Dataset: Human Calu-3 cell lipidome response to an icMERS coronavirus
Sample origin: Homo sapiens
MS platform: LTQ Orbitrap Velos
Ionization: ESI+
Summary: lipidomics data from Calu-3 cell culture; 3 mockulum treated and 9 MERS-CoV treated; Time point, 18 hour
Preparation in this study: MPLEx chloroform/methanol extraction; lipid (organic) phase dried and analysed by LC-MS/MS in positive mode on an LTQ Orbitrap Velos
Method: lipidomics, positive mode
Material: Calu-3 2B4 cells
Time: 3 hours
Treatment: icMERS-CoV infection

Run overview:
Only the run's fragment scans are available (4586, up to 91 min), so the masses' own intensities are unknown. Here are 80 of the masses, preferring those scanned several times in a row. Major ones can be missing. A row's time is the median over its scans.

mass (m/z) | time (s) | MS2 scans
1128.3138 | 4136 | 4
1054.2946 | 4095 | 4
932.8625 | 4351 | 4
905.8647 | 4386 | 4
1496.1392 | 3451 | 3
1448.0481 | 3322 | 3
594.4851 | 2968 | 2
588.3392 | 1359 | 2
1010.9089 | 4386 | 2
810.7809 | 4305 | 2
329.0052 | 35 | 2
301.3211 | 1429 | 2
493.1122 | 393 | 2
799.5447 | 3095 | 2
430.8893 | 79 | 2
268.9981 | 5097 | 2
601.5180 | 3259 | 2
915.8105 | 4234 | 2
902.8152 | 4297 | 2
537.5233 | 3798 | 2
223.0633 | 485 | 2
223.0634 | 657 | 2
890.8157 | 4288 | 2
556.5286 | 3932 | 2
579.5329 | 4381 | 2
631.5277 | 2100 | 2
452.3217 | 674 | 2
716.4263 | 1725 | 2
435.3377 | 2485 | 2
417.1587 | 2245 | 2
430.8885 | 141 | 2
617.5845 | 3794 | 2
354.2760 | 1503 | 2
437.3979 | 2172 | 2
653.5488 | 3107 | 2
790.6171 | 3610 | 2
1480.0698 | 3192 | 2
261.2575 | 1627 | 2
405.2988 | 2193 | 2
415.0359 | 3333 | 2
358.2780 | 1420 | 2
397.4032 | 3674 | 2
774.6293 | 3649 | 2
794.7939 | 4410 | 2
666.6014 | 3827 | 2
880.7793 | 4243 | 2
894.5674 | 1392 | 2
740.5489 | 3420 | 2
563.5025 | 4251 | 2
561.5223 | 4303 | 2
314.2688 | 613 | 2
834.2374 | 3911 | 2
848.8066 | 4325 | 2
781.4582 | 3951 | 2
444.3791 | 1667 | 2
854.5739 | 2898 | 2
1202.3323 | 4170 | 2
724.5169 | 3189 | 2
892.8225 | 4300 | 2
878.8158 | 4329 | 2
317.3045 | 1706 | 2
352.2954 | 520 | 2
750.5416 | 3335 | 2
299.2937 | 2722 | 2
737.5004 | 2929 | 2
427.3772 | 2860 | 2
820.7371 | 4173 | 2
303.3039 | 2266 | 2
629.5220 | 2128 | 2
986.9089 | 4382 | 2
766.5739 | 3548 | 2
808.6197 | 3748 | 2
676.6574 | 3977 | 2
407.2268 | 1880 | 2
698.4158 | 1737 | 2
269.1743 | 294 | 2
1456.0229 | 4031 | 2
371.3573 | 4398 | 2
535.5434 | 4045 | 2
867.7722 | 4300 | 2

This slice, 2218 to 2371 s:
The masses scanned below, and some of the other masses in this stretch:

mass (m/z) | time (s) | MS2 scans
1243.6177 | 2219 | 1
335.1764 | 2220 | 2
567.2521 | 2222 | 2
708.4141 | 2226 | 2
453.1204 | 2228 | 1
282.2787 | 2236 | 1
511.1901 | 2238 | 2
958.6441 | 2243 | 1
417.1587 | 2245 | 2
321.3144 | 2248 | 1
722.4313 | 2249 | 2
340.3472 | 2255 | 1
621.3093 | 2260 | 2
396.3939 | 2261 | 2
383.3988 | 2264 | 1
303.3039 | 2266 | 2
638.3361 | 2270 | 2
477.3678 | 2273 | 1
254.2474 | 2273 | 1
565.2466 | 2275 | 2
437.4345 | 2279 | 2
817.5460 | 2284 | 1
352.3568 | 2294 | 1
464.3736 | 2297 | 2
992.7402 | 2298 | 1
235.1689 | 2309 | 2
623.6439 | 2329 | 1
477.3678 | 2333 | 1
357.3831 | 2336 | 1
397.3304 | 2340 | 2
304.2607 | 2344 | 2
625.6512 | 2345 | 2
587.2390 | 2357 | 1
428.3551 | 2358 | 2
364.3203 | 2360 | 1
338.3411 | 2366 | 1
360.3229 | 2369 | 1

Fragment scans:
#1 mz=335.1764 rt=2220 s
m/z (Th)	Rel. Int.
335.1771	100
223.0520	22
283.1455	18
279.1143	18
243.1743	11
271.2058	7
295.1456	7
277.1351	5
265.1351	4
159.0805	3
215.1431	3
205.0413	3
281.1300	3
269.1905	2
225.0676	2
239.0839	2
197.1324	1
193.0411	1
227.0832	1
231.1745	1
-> Mass differences fit C4H8 to 279.1143. Candidate ion formulas, none certain: C20H28ClO2+ 0.39.

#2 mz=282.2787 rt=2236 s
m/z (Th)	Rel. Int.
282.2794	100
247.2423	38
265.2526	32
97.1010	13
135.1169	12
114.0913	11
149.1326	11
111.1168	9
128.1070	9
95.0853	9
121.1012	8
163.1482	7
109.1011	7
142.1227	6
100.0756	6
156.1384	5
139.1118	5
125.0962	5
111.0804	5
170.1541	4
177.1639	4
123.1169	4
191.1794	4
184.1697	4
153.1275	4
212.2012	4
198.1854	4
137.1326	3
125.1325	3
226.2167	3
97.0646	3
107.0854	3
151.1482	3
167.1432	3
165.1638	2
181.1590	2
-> [M+H]+ of FA 18:1 amide, C18H35NO; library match, given at the level the spectrum supports. The chain is known only by its carbons and double bonds. Compound class: fatty acid amide.
Assigned peaks:
  95.0853: C7H11+
  97.0646: C6H9O+
  97.1010: C7H13+
  100.0756: C5H10NO+
  107.0854: C8H11+
  109.1011: C8H13+
  111.0804: C7H11O+
  111.1168: C8H15+
  114.0913: C6H12NO+
  121.1012: C9H13+
  123.1169: C9H15+
  125.0962: C8H13O+
  125.1325: C9H17+
  128.1070: C7H14NO+
  135.1169: C10H15+
  137.1326: C10H17+
  139.1118: C9H15O+
  142.1227: C8H16NO+
  149.1326: C11H17+
  151.1482: C11H19+
  153.1275: C10H17O+
  156.1384: C9H18NO+
  165.1638: C12H21+
  167.1432: C11H19O+
  170.1541: C10H20NO+
  181.1590: C12H21O+
  184.1697: C11H22NO+ (loss of C7H14)
  198.1854: C12H24NO+ (loss of C6H12)
  212.2012: C13H26NO+ (loss of C5H10)
  226.2167: C14H28NO+ (loss of C4H8)
  247.2423: C18H31+ (loss of H2O + NH3)
  265.2526: C18H33O+ (loss of NH3)
  282.2794: C18H36NO+ precursor

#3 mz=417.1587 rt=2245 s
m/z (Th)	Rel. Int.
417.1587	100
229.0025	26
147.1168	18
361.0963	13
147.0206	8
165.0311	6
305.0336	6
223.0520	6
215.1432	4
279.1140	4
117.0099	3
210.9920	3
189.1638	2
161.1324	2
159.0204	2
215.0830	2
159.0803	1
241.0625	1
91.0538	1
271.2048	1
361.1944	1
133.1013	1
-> Ion C19H31O6P2+, likely [M+H]+ of C19H30O6P2; structure open. Confidence 0.81.
Candidates for C19H30O6P2 [M+H]+, with the chance of each:
  CC(C)(C)c1ccc(OP2OCC3(COP(O)OC3)CO2)c(C(C)(C)C)c1: 0.56
  none of these: 0.44
Assigned peaks:
  91.0538: C7H7+
  147.0206: C5H8O3P+
  147.1168: C11H15+
  159.0204: C6H8O3P+
  159.0803: C11H11O+
  161.1324: C12H17+
  189.1638: C14H21+
  210.9920: C5H9O5P2+
  215.0830: C10H16O3P+
  215.1432: C15H19O+
  223.0520: C11H12O3P+
  229.0025: C5H11O6P2+
  279.1140: C15H20O3P+
  305.0336: C11H15O6P2+
  361.0963: C15H23O6P2+ (loss of C4H8)
  417.1587: C19H31O6P2+ precursor

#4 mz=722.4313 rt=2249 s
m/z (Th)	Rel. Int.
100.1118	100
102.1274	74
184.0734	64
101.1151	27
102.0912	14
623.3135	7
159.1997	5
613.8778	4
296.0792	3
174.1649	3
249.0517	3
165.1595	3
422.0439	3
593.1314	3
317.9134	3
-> By mass alone: 102.1274 C6H16N+, 102.0912 C5H12NO+, 100.1118 C6H14N+.

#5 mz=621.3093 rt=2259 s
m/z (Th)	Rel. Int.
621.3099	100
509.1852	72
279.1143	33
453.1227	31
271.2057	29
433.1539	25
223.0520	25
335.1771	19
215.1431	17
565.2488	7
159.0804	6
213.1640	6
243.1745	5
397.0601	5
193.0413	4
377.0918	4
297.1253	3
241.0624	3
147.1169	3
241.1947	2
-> Ion C33H51O7P2+, likely [M+H]+ of C33H50O7P2; structure open. Confidence 0.96. Likely class: Benzene and substituted derivatives.
Assigned peaks:
  147.1169: C11H15+
  159.0804: C11H11O+
  213.1640: C16H21+
  215.1431: C15H19O+
  223.0520: C11H12O3P+
  241.0624: C11H14O4P+
  243.1745: C17H23O+
  271.2057: C19H27O+
  279.1143: C15H20O3P+
  297.1253: C15H22O4P+
  335.1771: C19H28O3P+
  377.0918: C15H23O7P2+
  397.0601: C17H19O7P2+
  433.1539: C19H31O7P2+
  453.1227: C21H27O7P2+
  509.1852: C25H35O7P2+
  565.2488: C29H43O7P2+ (loss of C4H8)
  621.3099: C33H51O7P2+ precursor

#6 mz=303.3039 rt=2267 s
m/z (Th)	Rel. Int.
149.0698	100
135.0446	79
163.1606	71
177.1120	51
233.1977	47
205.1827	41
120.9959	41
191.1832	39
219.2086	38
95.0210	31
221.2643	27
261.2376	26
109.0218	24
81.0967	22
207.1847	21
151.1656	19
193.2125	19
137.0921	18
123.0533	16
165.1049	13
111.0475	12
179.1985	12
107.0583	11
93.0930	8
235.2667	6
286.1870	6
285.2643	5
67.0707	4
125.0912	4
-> Composition C22H39+; not identified further. A better scan would help confirm this. Some main peaks are unassigned, so the spectrum may be mixed.

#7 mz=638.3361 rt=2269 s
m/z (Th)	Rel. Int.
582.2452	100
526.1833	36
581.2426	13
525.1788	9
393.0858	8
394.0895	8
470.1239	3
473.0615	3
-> Tentative composition C33H54NO7P2+. This ion alone may not settle the call. Some main peaks are unassigned, so the spectrum may be mixed.

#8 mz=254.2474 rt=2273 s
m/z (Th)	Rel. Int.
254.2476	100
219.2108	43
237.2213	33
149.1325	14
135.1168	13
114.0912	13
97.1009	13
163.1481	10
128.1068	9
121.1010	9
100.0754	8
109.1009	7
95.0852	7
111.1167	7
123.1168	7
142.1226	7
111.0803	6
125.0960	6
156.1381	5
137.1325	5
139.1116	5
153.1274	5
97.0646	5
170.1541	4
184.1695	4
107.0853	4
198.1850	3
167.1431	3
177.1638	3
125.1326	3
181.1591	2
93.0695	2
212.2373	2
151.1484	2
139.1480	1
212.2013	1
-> Ion C16H32NO+, likely [M+H]+ of C16H31NO; structure open. Confidence 0.91. Likely class: Fatty Acyls.
Assigned peaks:
  93.0695: C7H9+
  95.0852: C7H11+
  97.0646: C6H9O+
  97.1009: C7H13+
  100.0754: C5H10NO+
  107.0853: C8H11+
  109.1009: C8H13+
  111.0803: C7H11O+
  111.1167: C8H15+
  114.0912: C6H12NO+
  121.1010: C9H13+
  123.1168: C9H15+
  125.0960: C8H13O+
  125.1326: C9H17+
  128.1068: C7H14NO+
  135.1168: C10H15+
  137.1325: C10H17+
  139.1116: C9H15O+
  142.1226: C8H16NO+
  153.1274: C10H17O+
  156.1381: C9H18NO+ (loss of C7H14)
  167.1431: C11H19O+ (loss of C5H13N)
  170.1541: C10H20NO+ (loss of C6H12)
  177.1638: C13H21+
  181.1591: C12H21O+ (loss of C4H11N)
  184.1695: C11H22NO+ (loss of C5H10)
  198.1850: C12H24NO+ (loss of C4H8)
  219.2108: C16H27+ (loss of H2O + NH3)
  237.2213: C16H29O+ (loss of NH3)
  254.2476: C16H32NO+ precursor

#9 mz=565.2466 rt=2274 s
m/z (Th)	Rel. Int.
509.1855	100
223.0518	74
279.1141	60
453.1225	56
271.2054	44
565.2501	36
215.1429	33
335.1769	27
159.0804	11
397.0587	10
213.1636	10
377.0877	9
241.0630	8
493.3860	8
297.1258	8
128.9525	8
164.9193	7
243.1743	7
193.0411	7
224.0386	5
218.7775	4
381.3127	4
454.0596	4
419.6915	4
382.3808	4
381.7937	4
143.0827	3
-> Tentative composition C29H43O7P2+. Confidence 0.58.
Assigned peaks:
  159.0804: C11H11O+
  213.1636: C16H21+
  215.1429: C15H19O+
  223.0518: C11H12O3P+
  241.0630: C11H14O4P+
  243.1743: C17H23O+
  271.2054: C19H27O+
  279.1141: C15H20O3P+
  297.1258: C15H22O4P+
  335.1769: C19H28O3P+
  397.0587: C17H19O7P2+
  453.1225: C21H27O7P2+
  509.1855: C25H35O7P2+ (loss of C4H8)
  565.2501: C29H43O7P2+ precursor

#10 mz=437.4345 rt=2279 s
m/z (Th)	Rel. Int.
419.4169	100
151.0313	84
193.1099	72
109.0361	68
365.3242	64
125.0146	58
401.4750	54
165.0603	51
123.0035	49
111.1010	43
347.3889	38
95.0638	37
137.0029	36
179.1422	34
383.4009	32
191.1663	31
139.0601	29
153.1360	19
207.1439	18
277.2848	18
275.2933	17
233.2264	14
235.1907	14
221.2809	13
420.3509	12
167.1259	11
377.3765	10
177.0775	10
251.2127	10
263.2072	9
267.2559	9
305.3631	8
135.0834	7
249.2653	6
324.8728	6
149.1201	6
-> Composition C29H57O2+; not identified further. A better scan would help confirm this. Some main peaks are unassigned, so the spectrum may be mixed.

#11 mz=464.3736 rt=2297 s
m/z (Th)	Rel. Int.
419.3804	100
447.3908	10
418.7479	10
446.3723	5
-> Tentative composition C28H50NO4+. Some main peaks are unassigned, so the spectrum may be mixed.

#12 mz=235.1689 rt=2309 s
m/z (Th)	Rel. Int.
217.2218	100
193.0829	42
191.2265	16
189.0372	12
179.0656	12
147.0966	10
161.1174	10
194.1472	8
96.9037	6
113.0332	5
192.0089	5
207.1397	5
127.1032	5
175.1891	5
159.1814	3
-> Tentative composition C15H23O2+. A better scan would help confirm this. Some main peaks are unassigned, so the spectrum may be mixed.

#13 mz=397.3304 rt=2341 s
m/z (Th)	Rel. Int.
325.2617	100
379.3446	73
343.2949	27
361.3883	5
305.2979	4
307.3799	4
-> Tentative composition C24H45O4+. A better scan would help confirm this. Some main peaks are unassigned, so the spectrum may be mixed.

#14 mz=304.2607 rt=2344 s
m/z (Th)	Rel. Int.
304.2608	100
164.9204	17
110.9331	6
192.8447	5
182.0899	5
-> Tentative composition C18H35NNaO+. This ion alone may not settle the call.

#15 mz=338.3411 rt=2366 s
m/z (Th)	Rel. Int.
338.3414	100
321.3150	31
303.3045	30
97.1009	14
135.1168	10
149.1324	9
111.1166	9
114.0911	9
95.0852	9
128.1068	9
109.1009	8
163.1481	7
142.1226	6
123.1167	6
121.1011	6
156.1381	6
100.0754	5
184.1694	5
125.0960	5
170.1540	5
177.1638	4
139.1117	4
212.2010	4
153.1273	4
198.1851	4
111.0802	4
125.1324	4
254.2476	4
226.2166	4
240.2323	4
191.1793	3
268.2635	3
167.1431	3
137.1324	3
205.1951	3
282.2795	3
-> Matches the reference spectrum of FA 22:1 amide: C22H43NO, ion [M+H]+. Compound class: fatty acid amide.
Assigned peaks:
  97.1009: C7H13+
  109.1009: C8H13+
  111.1166: C8H15+
  114.0911: C6H12NO+
  121.1011: C9H13+
  123.1167: C9H15+
  125.1324: C9H17+
  128.1068: C7H14NO+
  135.1168: C10H15+
  137.1324: C10H17+
  139.1117: C9H15O+
  142.1226: C8H16NO+
  149.1324: C11H17+
  153.1273: C10H17O+
  156.1381: C9H18NO+
  163.1481: C12H19+
  167.1431: C11H19O+
  170.1540: C10H20NO+
  177.1638: C13H21+
  184.1694: C11H22NO+
  198.1851: C12H24NO+
  212.2010: C13H26NO+
  226.2166: C14H28NO+
  240.2323: C15H30NO+ (loss of C7H14)
  254.2476: C16H32NO+ (loss of C6H12)
  268.2635: C17H34NO+ (loss of C5H10)
  282.2795: C18H36NO+ (loss of C4H8)
  303.3045: C22H39+ (loss of H2O + NH3)
  321.3150: C22H41O+ (loss of NH3)
  338.3414: C22H44NO+ precursor

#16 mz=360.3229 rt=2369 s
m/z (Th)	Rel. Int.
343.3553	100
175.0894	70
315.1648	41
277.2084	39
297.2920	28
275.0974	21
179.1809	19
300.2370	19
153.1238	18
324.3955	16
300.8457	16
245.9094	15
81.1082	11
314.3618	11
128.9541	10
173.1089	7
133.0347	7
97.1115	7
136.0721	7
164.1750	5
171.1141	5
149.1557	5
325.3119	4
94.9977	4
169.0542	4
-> Elutes with scan 15, and the two masses fit one molecule, C22H43NO, as [M+H]+ there and [M+Na]+ here. The ion is then C22H43NNaO+.

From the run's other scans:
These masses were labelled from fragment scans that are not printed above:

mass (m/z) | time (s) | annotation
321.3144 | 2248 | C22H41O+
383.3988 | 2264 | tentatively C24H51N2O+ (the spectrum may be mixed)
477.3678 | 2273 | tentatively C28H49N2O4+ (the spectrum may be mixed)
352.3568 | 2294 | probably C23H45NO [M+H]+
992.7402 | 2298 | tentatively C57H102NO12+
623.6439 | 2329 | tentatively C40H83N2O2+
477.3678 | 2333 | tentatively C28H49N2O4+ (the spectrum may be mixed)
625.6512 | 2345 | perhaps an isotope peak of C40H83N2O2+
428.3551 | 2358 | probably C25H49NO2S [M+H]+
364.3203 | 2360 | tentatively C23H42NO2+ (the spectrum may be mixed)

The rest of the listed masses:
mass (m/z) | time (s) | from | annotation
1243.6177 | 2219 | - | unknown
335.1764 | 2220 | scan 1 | unknown
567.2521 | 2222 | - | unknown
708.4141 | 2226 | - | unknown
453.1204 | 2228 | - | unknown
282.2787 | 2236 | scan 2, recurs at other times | putatively FA 18:1 amide, C18H35NO [M+H]+, usually a lab contaminant (perhaps background, or a peak's tail)
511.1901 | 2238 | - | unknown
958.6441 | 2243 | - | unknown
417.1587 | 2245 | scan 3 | probably C19H30O6P2 [M+H]+
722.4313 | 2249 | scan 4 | unknown
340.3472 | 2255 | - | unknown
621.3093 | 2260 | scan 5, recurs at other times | probably C33H50O7P2 [M+H]+ (perhaps background, or a peak's tail)
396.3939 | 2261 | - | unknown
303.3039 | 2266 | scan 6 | probably C22H39+ (the spectrum may be mixed)
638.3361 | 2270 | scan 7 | tentatively C33H54NO7P2+ (the spectrum may be mixed)
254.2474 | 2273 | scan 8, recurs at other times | probably C16H31NO [M+H]+ (perhaps background, or a peak's tail)
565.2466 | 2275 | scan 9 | tentatively C29H43O7P2+
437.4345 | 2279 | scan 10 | probably C29H57O2+ (the spectrum may be mixed)
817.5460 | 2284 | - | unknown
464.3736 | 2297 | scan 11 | tentatively C28H50NO4+ (the spectrum may be mixed)
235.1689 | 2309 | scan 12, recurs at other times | tentatively C15H23O2+ (the spectrum may be mixed) (perhaps background, or a peak's tail)
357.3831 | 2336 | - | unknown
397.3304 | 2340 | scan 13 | tentatively C24H45O4+ (the spectrum may be mixed)
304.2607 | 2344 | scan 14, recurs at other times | tentatively C18H35NNaO+ (perhaps background, or a peak's tail)
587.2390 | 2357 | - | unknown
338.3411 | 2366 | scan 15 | putatively FA 22:1 amide, C22H43NO [M+H]+, usually a lab contaminant
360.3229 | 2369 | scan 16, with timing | probably [M+Na]+ of the molecule that gives 338.3411 (putatively FA 22:1 amide), usually a lab contaminant

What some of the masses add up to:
- At 2366 s, 2 masses probably come from one molecule, putatively FA 22:1 amide (C22H43NO), usually a lab contaminant: 338.3411 [M+H]+ and 360.3229 [M+Na]+.